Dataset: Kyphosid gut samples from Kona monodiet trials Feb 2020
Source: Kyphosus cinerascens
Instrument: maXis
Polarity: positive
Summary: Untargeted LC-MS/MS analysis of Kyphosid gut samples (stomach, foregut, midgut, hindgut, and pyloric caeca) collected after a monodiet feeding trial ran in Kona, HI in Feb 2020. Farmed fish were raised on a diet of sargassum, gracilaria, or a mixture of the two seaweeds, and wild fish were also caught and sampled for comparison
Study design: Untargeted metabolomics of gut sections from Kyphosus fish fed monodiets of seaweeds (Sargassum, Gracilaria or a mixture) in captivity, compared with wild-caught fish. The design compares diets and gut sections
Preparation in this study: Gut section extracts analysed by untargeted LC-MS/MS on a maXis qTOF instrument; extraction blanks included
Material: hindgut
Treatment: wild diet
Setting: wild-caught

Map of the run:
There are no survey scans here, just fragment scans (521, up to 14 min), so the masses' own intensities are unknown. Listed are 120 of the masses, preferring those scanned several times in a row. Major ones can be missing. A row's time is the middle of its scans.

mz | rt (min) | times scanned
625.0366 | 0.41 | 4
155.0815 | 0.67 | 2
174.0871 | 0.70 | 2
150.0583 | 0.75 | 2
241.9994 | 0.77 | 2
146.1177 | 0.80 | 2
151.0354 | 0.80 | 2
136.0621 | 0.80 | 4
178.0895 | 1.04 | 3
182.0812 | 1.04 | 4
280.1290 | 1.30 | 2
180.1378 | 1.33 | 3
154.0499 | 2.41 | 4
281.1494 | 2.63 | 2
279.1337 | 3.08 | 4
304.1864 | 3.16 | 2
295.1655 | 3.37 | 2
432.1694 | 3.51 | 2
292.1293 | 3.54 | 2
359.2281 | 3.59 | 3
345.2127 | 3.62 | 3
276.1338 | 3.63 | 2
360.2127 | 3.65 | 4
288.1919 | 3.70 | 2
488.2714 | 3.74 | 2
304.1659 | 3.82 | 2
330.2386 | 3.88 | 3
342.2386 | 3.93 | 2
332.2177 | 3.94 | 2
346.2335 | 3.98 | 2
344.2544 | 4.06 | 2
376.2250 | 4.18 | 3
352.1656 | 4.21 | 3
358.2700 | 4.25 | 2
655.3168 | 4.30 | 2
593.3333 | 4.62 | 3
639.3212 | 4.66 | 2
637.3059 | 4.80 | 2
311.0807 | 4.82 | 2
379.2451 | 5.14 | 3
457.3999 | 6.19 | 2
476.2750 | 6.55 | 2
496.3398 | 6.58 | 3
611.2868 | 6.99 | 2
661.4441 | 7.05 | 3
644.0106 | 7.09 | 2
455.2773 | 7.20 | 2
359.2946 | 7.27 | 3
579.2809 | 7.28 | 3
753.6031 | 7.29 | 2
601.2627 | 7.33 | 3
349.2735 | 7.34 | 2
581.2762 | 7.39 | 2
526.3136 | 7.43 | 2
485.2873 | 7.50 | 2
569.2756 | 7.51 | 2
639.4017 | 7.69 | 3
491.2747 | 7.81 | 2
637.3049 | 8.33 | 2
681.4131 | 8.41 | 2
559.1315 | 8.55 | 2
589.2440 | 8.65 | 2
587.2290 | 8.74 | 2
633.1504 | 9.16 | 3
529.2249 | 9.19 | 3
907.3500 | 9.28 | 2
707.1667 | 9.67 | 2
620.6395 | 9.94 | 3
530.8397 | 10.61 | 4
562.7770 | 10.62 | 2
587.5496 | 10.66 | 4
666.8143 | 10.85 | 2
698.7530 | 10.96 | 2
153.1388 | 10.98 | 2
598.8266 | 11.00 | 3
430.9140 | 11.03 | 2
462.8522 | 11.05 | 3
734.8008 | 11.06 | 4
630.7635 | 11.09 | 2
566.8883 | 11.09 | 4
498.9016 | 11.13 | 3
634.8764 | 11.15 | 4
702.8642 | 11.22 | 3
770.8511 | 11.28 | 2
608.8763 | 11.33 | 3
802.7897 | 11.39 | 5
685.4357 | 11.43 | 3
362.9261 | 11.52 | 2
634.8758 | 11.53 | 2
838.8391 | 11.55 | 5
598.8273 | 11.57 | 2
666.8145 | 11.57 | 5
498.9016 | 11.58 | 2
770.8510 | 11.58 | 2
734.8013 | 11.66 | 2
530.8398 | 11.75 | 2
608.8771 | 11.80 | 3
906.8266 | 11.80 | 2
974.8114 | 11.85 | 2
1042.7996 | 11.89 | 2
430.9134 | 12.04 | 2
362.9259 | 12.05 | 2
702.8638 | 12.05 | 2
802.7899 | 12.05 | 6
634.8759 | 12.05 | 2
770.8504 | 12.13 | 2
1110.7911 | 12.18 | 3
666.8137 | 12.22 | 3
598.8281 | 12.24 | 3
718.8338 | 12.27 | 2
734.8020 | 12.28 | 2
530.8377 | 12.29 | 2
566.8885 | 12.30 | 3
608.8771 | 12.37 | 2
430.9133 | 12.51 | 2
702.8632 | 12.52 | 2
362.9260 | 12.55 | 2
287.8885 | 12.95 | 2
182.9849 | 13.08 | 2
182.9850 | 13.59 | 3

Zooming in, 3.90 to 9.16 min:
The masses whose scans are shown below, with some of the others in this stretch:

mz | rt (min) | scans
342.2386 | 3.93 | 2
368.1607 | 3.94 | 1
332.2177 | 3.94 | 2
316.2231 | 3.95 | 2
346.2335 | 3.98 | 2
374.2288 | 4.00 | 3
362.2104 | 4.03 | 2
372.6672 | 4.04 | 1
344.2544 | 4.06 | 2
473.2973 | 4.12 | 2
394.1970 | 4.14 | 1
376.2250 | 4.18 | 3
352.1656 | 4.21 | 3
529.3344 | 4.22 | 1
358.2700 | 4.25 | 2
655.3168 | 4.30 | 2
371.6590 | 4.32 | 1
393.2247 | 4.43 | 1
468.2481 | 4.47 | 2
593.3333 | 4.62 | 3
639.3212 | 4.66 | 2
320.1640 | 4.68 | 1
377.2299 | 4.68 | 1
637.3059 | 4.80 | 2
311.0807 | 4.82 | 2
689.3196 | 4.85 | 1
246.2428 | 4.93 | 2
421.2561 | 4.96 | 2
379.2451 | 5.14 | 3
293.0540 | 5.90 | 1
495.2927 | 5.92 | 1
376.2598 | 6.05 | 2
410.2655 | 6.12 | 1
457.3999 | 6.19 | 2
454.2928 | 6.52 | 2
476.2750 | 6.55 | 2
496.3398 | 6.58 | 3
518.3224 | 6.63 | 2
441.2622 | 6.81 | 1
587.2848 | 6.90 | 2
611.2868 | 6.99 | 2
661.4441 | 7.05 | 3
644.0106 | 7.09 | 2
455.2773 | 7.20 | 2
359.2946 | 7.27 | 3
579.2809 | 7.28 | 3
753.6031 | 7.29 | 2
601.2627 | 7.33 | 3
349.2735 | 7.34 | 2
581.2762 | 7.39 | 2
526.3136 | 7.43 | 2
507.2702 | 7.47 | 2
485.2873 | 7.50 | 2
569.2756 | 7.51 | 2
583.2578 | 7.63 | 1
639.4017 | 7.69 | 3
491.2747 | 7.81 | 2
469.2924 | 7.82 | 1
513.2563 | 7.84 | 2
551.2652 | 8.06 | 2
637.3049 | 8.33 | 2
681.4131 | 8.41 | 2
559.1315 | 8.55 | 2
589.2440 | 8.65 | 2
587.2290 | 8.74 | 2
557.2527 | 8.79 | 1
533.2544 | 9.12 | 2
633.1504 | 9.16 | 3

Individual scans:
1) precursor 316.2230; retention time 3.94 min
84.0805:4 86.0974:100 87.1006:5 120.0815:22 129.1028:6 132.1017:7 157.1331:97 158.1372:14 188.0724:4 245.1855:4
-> C15H30N3O4+; most likely C15H29N3O4 as [M+H]+. No structure assigned.
Annotated peaks: 245.1855 C12H25N2O3+ (C3H5NO lost) | 157.1331 C8H17N2O+ | 132.1017 C6H14NO2+ | 129.1028 C6H13N2O+ | 120.0815 C8H10N+ | 86.0974 C5H12N+ | 84.0805 C5H10N+
Candidates for C15H29N3O4 [M+H]+, with the chance of each: 8% Ala-Ile-Ile, CCC(C)C(NC(=O)C(NC(=O)C(C)N)C(C)CC)C(=O)O | 6% Ala-Ile-Leu, CCC(C)C(NC(=O)C(C)N)C(=O)NC(CC(C)C)C(=O)O | 5% Ala-Leu-Ile, CCC(C)C(NC(=O)C(CC(C)C)NC(=O)C(C)N)C(=O)O | 3% Ala-Leu-Leu, CC(C)CC(NC(=O)C(CC(C)C)NC(=O)C(C)N)C(=O)O | 78% something else

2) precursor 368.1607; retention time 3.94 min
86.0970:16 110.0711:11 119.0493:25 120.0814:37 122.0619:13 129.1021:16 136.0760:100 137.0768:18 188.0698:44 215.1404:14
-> By mass alone: 136.0760 C8H10NO+, 129.1021 C6H13N2O+, 120.0814 C8H10N+, 110.0711 C5H8N3+, 86.0970 C5H12N+. Possible markers: 136.0760 (tyrosine immonium), 120.0814 (phenylalanine immonium), 86.0970 (leucine or isoleucine immonium).

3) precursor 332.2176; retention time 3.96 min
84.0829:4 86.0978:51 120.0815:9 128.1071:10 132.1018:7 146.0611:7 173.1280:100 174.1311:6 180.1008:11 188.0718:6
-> C15H30N3O5+; most likely C15H29N3O5 as [M+H]+. No structure assigned. Likely class: Carboxylic acids and derivatives.
Annotated peaks: 173.1280 C8H17N2O2+ | 146.0611 C9H8NO+ | 132.1018 C6H14NO2+ | 128.1071 C7H14NO+ | 120.0815 C8H10N+
Candidates for C15H29N3O5 [M+H]+, with the chance of each: 16% Ser-Ile-Ile, CCC(C)C(NC(=O)C(NC(=O)C(N)CO)C(C)CC)C(=O)O | 10% Ser-Ile-Leu, CCC(C)C(NC(=O)C(N)CO)C(=O)NC(CC(C)C)C(=O)O | 4% Ser-Leu-Leu, CC(C)CC(NC(=O)C(CC(C)C)NC(=O)C(N)CO)C(=O)O | 4% Ser-Leu-Ile, CCC(C)C(NC(=O)C(CC(C)C)NC(=O)C(N)CO)C(=O)O | 66% something else

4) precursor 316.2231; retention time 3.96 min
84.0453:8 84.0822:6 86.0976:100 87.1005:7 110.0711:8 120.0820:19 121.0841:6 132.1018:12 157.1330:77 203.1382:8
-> C15H30N3O4+; most likely C15H29N3O4 as [M+H]+. No structure assigned. A better scan would help confirm this.
Annotated peaks: 157.1330 C8H17N2O+ | 132.1018 C6H14NO2+ | 120.0820 C8H10N+ | 110.0711 C5H8N3+ | 86.0976 C5H12N+ | 84.0453 C4H6NO+
Candidates for C15H29N3O4 [M+H]+, with the chance of each: 12% Leu-Ala-Leu, CC(C)CC(N)C(=O)NC(C)C(=O)NC(CC(C)C)C(=O)O | 88% something else

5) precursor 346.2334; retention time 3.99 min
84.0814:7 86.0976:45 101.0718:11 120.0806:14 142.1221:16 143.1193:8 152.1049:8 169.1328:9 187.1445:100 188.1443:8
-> C16H32N3O5+; most likely C16H31N3O5 as [M+H]+. No structure assigned. Likely class: Polypeptides.
Annotated peaks: 188.1443 C13H18N+ | 187.1445 C9H19N2O2+ | 142.1221 C8H16NO+ | 120.0806 C8H10N+ | 101.0718 C4H9N2O+ | 86.0976 C5H12N+ | 84.0814 C5H10N+
Candidates for C16H31N3O5 [M+H]+, with the chance of each: 10% Thr-Ile-Leu, CCC(C)C(NC(=O)C(N)C(C)O)C(=O)NC(CC(C)C)C(=O)O | 8% Thr-Ile-Ile, CCC(C)C(NC(=O)C(NC(=O)C(N)C(C)O)C(C)CC)C(=O)O | 5% Thr-Leu-Ile, CCC(C)C(NC(=O)C(CC(C)C)NC(=O)C(N)C(C)O)C(=O)O | 4% Thr-Leu-Leu, CC(C)CC(NC(=O)C(CC(C)C)NC(=O)C(N)C(C)O)C(=O)O | 73% something else

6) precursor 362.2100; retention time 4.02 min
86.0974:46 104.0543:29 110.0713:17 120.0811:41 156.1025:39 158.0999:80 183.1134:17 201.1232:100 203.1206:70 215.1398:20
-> C16H32N3O4S+; most likely C16H31N3O4S as [M+H]+. No structure assigned.
Annotated peaks: 215.1398 C10H19N2O3+ | 201.1232 C9H17N2O3+ | 183.1134 C9H15N2O2+ | 158.0999 C8H16NS+ | 156.1025 C8H14NO2+ | 120.0811 C8H10N+ | 110.0713 C5H8N3+ | 86.0974 C5H12N+

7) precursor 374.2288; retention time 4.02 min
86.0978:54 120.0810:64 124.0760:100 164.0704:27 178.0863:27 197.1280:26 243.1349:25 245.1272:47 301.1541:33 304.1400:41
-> Ion formula C17H32N3O6+; adduct and structure open. A better scan would help confirm this.
Annotated peaks: 243.1349 C11H19N2O4+ | 197.1280 C10H17N2O2+ | 178.0863 C10H12NO2+ | 164.0704 C9H10NO2+ | 124.0760 C7H10NO+ | 120.0810 C8H10N+
Candidates for C17H31N3O6 [M+H]+, with the chance of each: 8% Ile-Glu-Ile, CCC(C)C(N)C(=O)NC(CCC(=O)O)C(=O)NC(C(=O)O)C(C)CC | 7% Glu-Leu-Leu, CC(C)CC(NC(=O)C(CC(C)C)NC(=O)C(N)CCC(=O)O)C(=O)O | 7% Leu-Glu-Leu, CC(C)CC(N)C(=O)NC(CCC(=O)O)C(=O)NC(CC(C)C)C(=O)O | 5% Glu-Ile-Leu, CCC(C)C(NC(=O)C(N)CCC(=O)O)C(=O)NC(CC(C)C)C(=O)O | 5% Leu-Glu-Ile, CCC(C)C(NC(=O)C(CCC(=O)O)NC(=O)C(N)CC(C)C)C(=O)O | 68% something else

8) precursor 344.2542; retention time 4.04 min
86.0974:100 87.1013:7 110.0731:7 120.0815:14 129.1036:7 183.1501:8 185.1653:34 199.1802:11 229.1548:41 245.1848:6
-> Tentatively Leu-Val-Ile, CCC(C)C(NC(=O)C(NC(=O)C(N)CC(C)C)C(C)C)C(=O)O or a related isomer (C17H33N3O4, [M+H]+). Likely class: Polypeptides.
Annotated peaks: 229.1548 C11H21N2O3+ | 199.1802 C11H23N2O+ | 185.1653 C10H21N2O+ | 183.1501 C10H19N2O+ | 120.0815 C8H10N+ | 86.0974 C5H12N+

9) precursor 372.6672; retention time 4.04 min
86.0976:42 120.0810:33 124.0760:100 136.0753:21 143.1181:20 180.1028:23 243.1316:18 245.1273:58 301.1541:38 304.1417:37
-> By mass alone: 143.1181 C7H15N2O+, 124.0760 C7H10NO+, 120.0810 C8H10N+. Possible markers: 120.0810 (phenylalanine immonium).

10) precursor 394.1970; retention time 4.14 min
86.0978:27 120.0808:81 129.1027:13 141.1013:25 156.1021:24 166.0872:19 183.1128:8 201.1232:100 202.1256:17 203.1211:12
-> Tentatively Leu-Asp-Phe, CC(C)CC(N)C(=O)NC(CC(=O)O)C(=O)NC(Cc1ccccc1)C(=O)O or a related isomer (C19H27N3O6, [M+H]+).
Annotated peaks: 201.1232 C9H17N2O3+ | 183.1128 C9H15N2O2+ | 166.0872 C9H12NO2+ | 156.1021 C8H14NO2+ | 129.1027 C6H13N2O+ | 120.0808 C8H10N+

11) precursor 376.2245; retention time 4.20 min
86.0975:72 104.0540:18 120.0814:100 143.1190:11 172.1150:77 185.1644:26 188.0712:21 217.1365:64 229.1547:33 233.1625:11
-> By mass alone: 120.0814 C8H10N+. Possible markers: 120.0814 (phenylalanine immonium).

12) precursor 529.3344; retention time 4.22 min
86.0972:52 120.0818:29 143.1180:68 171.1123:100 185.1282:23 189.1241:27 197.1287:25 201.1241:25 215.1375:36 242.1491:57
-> C24H45N6O7+; most likely C24H44N6O7 as [M+H]+. No structure assigned.
Annotated peaks: 242.1491 C9H18N6O2+• | 201.1241 C9H17N2O3+ | 197.1287 C10H17N2O2+ | 189.1241 C8H17N2O3+ | 185.1282 C9H17N2O2+ | 171.1123 C8H15N2O2+ | 143.1180 C7H15N2O+ | 120.0818 C8H10N+ | 86.0972 C5H12N+

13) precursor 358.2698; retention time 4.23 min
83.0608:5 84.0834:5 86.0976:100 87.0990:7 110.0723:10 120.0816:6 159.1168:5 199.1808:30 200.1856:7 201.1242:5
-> C18H36N3O4+; most likely C18H35N3O4 as [M+H]+. No structure assigned. A better scan would help confirm this.
Annotated peaks: 201.1242 C9H17N2O3+ | 199.1808 C11H23N2O+ | 159.1168 C12H15+ | 120.0816 C8H10N+ | 110.0723 C5H8N3+ | 86.0976 C5H12N+ | 83.0608 C4H7N2+
Candidates for C18H35N3O4 [M+H]+, with the chance of each: 12% Leu-leu-leu, CC(C)CC(N)C(=O)NC(CC(C)C)C(=O)NC(CC(C)C)C(=O)O | 3% Leu-Leu-Ile, CCC(C)C(NC(=O)C(CC(C)C)NC(=O)C(N)CC(C)C)C(=O)O | 3% Ile-Ile-Ile, CCC(C)C(N)C(=O)NC(C(=O)NC(C(=O)O)C(C)CC)C(C)CC | 82% something else

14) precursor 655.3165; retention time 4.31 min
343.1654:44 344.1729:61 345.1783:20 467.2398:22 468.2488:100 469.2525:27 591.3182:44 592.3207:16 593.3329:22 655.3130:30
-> Ion formula probably C34H47N4O7S+.
Annotated peaks: 655.3130 C34H47N4O7S+ precursor | 593.3329 C33H45N4O6+ (CH2OS lost) | 591.3182 C33H43N4O6+ (CH4OS lost) | 468.2488 C32H36OS+•

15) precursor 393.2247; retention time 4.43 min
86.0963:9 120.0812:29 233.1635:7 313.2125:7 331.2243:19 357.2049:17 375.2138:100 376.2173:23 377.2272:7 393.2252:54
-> Precursor loses 2 H2O to 357.2049. By mass alone: 120.0812 C8H10N+, 86.0963 C5H12N+. Possible markers: 120.0812 (phenylalanine immonium).

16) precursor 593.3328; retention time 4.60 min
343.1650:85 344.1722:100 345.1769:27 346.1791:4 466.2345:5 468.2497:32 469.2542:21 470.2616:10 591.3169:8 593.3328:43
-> C33H45N4O6+; most likely C33H44N4O6 as [M+H]+. No structure assigned.

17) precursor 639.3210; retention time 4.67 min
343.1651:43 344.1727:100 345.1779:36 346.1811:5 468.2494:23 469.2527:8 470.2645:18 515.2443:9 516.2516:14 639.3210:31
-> Ranked ion formulas (unconfirmed): C34H47N4O6S+ 0.09.

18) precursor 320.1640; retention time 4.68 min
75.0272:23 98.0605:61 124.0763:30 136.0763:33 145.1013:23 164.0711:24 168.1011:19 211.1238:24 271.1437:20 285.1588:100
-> By mass alone: 145.1013 C11H13+, 136.0763 C8H10NO+, 124.0763 C7H10NO+, 98.0605 C5H8NO+. Possible markers: 136.0763 (tyrosine immonium).

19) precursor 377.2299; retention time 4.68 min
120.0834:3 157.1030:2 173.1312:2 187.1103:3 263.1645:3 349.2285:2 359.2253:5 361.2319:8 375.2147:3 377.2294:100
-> C20H34NaO5+; most likely C20H34O5 as [M+Na]+. No structure assigned.

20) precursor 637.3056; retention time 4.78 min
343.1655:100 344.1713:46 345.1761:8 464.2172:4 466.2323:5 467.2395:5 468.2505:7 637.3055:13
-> Ranked ion formulas (unconfirmed): C28H46N4NaO11+ 0.09.

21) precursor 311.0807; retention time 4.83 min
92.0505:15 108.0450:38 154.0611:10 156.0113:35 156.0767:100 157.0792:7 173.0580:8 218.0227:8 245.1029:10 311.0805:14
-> Likely Sulfadimethoxine, COc1cc(NS(=O)(=O)c2ccc(N)cc2)nc(OC)n1 (C12H14N4O4S, [M+H]+). Likely class: Benzene and substituted derivatives.
Annotated peaks: 311.0805 C12H15N4O4S+ precursor | 245.1029 C12H13N4O2+ (H2O2S lost) | 218.0227 C6H8N3O4S+ (*S(=O)(=O)Nc1cc(OC)nc(OC)n1) | 156.0767 C6H10N3O2+ (*Nc1cc(OC)nc(OC)n1) | 156.0113 C6H6NO2S+ (*S(=O)(=O)c1ccc(N)cc1) | 154.0611 C6H8N3O2+ (*Nc1cc(OC)nc(OC)n1) | 108.0450 C6H6NO+ | 92.0505 C6H6N+ (*c1ccc(N)cc1)
Candidates for C12H14N4O4S [M+H]+, with the chance of each: 79% Sulfadimethoxine, COc1cc(NS(=O)(=O)c2ccc(N)cc2)nc(OC)n1 | 9% sulphamoprine, COc1cc(OC)nc(NS(=O)(=O)c2ccc(N)cc2)n1 | 5% Sulfadoxine, COc1ncnc(NS(=O)(=O)c2ccc(N)cc2)c1OC | 7% something else

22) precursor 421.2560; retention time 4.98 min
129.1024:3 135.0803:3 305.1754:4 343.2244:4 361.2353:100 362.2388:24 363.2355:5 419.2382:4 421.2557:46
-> Ion formula C22H38NaO6+; adduct and structure open.
Annotated peaks: 421.2557 C22H38NaO6+ precursor | 361.2353 C20H34NaO4+ (C2H4O2 lost)

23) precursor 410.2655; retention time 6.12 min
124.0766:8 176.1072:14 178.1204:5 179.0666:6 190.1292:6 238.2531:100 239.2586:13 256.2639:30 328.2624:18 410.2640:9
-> A weak lead: LPE O-14:1, C19H40NO6P, [M+H]+.
Annotated peaks: 410.2640 C19H41NO6P+ precursor | 256.2639 C16H34NO+ | 238.2531 C16H32N+ | 176.1072 C11H14NO+ | 124.0766 C7H10NO+

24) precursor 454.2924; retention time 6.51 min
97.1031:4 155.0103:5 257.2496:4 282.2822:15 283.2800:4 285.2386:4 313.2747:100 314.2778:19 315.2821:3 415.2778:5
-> LPE 16:0, C21H44NO7P, [M+H]+; lysophosphatidylethanolamine by its class-specific fragments.
Annotated peaks: 313.2747 C19H37O3+ | 155.0103 C3H8O5P+

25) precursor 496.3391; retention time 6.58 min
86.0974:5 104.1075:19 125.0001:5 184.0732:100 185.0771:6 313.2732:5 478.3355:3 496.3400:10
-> Fragments are those of a lysophosphatidylcholine. Mass fits LPC 16:0, C24H50NO7P, as [M+H]+.
Annotated peaks: 496.3400 C24H51NO7P+ precursor | 184.0732 C5H15NO4P+ | 125.0001 C2H6O4P+ | 104.1075 C5H14NO+ | 86.0974 C5H12N+

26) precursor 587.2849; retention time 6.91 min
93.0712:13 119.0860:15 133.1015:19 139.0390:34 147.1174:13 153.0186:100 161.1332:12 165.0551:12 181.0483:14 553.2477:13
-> Ion formula C32H43O10+; adduct and structure open.
Annotated peaks: 165.0551 C9H9O3+ | 161.1332 C12H17+ | 153.0186 C7H5O4+ | 147.1174 C11H15+ | 139.0390 C7H7O3+ | 133.1015 C10H13+ | 119.0860 C9H11+

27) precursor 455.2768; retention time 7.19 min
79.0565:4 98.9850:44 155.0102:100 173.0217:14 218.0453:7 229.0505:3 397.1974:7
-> C21H44O8P+; most likely C21H43O8P as [M+H]+. No structure assigned. Likely class: Glycerophospholipids.
Annotated peaks: 173.0217 C3H10O6P+ | 155.0102 C3H8O5P+ | 98.9850 H4O4P+

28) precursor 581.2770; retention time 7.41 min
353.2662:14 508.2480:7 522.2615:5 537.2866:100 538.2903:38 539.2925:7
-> Ion formula probably C25H48NaO11S+. The selected precursor is its M+2 isotope peak.

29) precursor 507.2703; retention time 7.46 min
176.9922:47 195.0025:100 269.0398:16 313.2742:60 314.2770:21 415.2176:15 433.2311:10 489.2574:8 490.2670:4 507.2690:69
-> [M+Na]+ of LPG 16:0, C22H45O9P.
Annotated peaks: 507.2690 C22H45NaO9P+ precursor | 313.2742 C19H37O3+ | 195.0025 C3H9NaO6P+ | 176.9922 C3H7NaO5P+

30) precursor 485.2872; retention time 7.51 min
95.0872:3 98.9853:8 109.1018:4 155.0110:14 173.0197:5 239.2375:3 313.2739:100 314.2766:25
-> Comes out with scan 29, and together they fit one molecule, C22H45O9P, as [M+Na]+ there and [M+H]+ here. C22H45O9P, seen as [M+H]+: LPG 16:0. (lysophosphatidylglycerol).
Annotated peaks: 313.2739 C19H37O3+ | 239.2375 C16H31O+ | 155.0110 C3H8O5P+ | 109.1018 C8H13+

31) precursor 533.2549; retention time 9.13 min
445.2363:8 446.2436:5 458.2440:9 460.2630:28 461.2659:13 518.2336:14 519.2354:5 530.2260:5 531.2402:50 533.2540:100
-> Ranked ion formulas (unconfirmed): C33H33N4O3+ 0.10.

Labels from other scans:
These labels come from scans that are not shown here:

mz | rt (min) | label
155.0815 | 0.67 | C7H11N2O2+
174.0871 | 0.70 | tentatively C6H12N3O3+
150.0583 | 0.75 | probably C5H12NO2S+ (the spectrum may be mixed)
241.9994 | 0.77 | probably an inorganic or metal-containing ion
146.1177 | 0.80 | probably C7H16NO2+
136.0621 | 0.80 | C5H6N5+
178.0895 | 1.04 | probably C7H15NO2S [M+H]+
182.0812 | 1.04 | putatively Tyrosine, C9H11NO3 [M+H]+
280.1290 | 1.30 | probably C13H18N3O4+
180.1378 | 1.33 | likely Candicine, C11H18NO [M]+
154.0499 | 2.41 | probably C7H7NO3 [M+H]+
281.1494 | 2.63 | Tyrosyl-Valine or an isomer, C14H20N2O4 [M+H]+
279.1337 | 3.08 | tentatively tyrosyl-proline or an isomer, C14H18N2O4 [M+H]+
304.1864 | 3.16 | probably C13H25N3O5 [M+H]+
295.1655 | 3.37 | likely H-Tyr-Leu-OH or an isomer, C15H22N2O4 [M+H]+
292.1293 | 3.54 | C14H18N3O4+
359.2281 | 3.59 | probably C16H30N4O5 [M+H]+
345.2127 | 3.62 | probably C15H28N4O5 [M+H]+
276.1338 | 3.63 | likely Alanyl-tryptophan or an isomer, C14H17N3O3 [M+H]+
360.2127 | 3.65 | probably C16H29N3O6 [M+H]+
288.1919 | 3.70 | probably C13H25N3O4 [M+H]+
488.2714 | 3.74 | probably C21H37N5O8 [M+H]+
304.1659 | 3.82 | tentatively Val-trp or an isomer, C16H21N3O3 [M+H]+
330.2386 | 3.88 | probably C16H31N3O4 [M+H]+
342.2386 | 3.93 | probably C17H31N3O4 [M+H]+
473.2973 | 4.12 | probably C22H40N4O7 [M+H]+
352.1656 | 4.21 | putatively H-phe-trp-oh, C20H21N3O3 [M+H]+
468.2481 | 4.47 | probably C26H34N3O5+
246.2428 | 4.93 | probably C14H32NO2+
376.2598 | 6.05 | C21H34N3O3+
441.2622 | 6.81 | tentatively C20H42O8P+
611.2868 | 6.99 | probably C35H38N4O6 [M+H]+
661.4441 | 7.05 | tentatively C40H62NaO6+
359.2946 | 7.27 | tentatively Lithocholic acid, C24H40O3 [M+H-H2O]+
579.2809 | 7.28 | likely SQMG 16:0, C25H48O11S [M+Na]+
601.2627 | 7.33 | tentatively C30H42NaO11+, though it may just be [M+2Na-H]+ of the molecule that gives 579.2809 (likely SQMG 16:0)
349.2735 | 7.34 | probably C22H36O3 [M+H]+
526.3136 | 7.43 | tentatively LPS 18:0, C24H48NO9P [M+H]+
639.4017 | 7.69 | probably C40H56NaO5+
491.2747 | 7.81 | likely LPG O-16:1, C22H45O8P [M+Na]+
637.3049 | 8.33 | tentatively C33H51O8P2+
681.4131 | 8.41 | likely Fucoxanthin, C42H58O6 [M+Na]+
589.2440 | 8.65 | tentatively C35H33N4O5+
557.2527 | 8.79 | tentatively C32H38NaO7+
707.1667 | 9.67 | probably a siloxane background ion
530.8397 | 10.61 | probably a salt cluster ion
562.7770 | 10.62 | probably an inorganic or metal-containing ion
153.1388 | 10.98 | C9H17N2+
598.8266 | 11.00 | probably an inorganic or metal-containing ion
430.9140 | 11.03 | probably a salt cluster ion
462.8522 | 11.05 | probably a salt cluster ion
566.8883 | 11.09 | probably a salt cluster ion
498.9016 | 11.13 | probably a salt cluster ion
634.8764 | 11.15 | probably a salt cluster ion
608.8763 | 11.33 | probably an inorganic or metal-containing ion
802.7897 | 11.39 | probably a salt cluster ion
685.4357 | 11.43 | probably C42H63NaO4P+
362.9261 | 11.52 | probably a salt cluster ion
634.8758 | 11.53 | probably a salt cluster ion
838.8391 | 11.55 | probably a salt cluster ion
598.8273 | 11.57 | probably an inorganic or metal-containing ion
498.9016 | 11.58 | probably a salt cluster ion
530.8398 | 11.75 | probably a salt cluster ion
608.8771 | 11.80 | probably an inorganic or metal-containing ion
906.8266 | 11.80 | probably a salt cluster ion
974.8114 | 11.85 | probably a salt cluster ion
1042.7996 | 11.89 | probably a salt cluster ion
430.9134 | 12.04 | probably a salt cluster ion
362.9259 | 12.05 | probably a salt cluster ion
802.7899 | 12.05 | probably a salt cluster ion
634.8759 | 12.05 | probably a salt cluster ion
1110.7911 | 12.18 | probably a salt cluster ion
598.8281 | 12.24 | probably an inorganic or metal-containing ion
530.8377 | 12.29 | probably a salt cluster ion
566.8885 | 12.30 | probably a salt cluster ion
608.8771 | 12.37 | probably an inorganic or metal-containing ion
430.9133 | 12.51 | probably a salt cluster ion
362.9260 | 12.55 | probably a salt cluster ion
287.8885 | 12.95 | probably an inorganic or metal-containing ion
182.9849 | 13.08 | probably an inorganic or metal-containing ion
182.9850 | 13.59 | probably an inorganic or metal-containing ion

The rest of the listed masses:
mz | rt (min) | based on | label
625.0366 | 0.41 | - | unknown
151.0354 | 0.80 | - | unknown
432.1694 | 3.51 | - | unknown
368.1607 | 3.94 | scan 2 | unknown
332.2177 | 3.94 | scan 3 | probably C15H29N3O5 [M+H]+
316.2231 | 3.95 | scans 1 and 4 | probably C15H29N3O4 [M+H]+
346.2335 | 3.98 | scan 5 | probably C16H31N3O5 [M+H]+
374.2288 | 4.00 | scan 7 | probably C17H32N3O6+
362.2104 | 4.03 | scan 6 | probably C16H31N3O4S [M+H]+
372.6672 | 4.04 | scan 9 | unknown
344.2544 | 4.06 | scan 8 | tentatively Leu-Val-Ile or an isomer, C17H33N3O4 [M+H]+
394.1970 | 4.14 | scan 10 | tentatively Leu-Asp-Phe or an isomer, C19H27N3O6 [M+H]+
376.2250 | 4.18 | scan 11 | unknown
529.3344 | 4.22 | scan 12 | probably C24H44N6O7 [M+H]+
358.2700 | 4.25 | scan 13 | probably C18H35N3O4 [M+H]+
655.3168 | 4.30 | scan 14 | tentatively C34H47N4O7S+
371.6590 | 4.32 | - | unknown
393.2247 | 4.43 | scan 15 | unknown
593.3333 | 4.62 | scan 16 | probably C33H44N4O6 [M+H]+
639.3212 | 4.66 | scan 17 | unknown
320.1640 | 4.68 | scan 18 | unknown
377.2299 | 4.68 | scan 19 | probably C20H34O5 [M+Na]+
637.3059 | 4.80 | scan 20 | unknown
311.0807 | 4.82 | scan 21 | likely Sulfadimethoxine, C12H14N4O4S [M+H]+, often an added standard
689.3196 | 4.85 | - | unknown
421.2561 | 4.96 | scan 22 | C22H38NaO6+
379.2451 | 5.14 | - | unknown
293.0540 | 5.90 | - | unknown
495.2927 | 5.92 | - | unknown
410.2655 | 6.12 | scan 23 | tentatively LPE O-14:1, C19H40NO6P [M+H]+
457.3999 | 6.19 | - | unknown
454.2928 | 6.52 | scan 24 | LPE 16:0, C21H44NO7P [M+H]+
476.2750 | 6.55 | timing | probably [M+Na]+ of the molecule that gives 454.2928 (LPE 16:0)
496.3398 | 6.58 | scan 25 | LPC 16:0, C24H50NO7P [M+H]+
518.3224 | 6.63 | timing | probably [M+Na]+ of the molecule that gives 496.3398 (LPC 16:0)
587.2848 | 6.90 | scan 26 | C32H43O10+
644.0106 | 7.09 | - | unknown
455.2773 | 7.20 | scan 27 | probably C21H43O8P [M+H]+
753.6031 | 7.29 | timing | probably [2M+H]+ of the molecule that gives 359.2946 (tentatively Lithocholic acid)
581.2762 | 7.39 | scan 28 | perhaps an isotope peak of C25H48NaO11S+
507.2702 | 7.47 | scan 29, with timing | probably [M+Na]+ of the molecule that gives 485.2873 (putatively LPG 16:0)
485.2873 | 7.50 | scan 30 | putatively LPG 16:0, C22H45O9P [M+H]+
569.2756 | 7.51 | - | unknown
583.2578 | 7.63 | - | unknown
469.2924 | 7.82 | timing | probably [M+H]+ of the molecule that gives 491.2747 (likely LPG O-16:1)
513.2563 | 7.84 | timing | probably [M+2Na-H]+ of the molecule that gives 491.2747 (likely LPG O-16:1)
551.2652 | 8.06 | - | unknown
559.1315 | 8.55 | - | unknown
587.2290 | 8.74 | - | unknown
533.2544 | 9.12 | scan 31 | unknown
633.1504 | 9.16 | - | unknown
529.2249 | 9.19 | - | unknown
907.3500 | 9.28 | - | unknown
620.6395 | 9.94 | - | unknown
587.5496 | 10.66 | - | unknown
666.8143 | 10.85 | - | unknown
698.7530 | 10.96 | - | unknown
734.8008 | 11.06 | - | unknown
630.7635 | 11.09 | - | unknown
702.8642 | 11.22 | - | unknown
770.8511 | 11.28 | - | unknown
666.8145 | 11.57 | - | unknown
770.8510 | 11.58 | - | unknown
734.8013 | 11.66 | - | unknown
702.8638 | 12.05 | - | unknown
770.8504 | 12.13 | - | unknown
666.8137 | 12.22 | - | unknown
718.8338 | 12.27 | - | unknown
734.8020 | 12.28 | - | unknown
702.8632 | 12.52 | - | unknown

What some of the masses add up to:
- At 6.52 min, 2 masses probably come from one molecule, LPE 16:0 (C21H44NO7P): 454.2928 [M+H]+ and 476.2750 [M+Na]+.
- At 6.58 min, 2 masses probably come from one molecule, LPC 16:0 (C24H50NO7P): 496.3398 [M+H]+ and 518.3224 [M+Na]+.
- At 7.27 min, 2 masses probably come from one molecule, tentatively Lithocholic acid (C24H40O3): 359.2946 [M+H-H2O]+ and 753.6031 [2M+H]+.
- At 7.50 min, 2 masses probably come from one molecule, putatively LPG 16:0 (C22H45O9P): 485.2873 [M+H]+ and 507.2702 [M+Na]+.
- At 7.81 min, 3 masses probably come from one molecule, likely LPG O-16:1 (C22H45O8P): 491.2747 [M+Na]+, 469.2924 [M+H]+ and 513.2563 [M+2Na-H]+.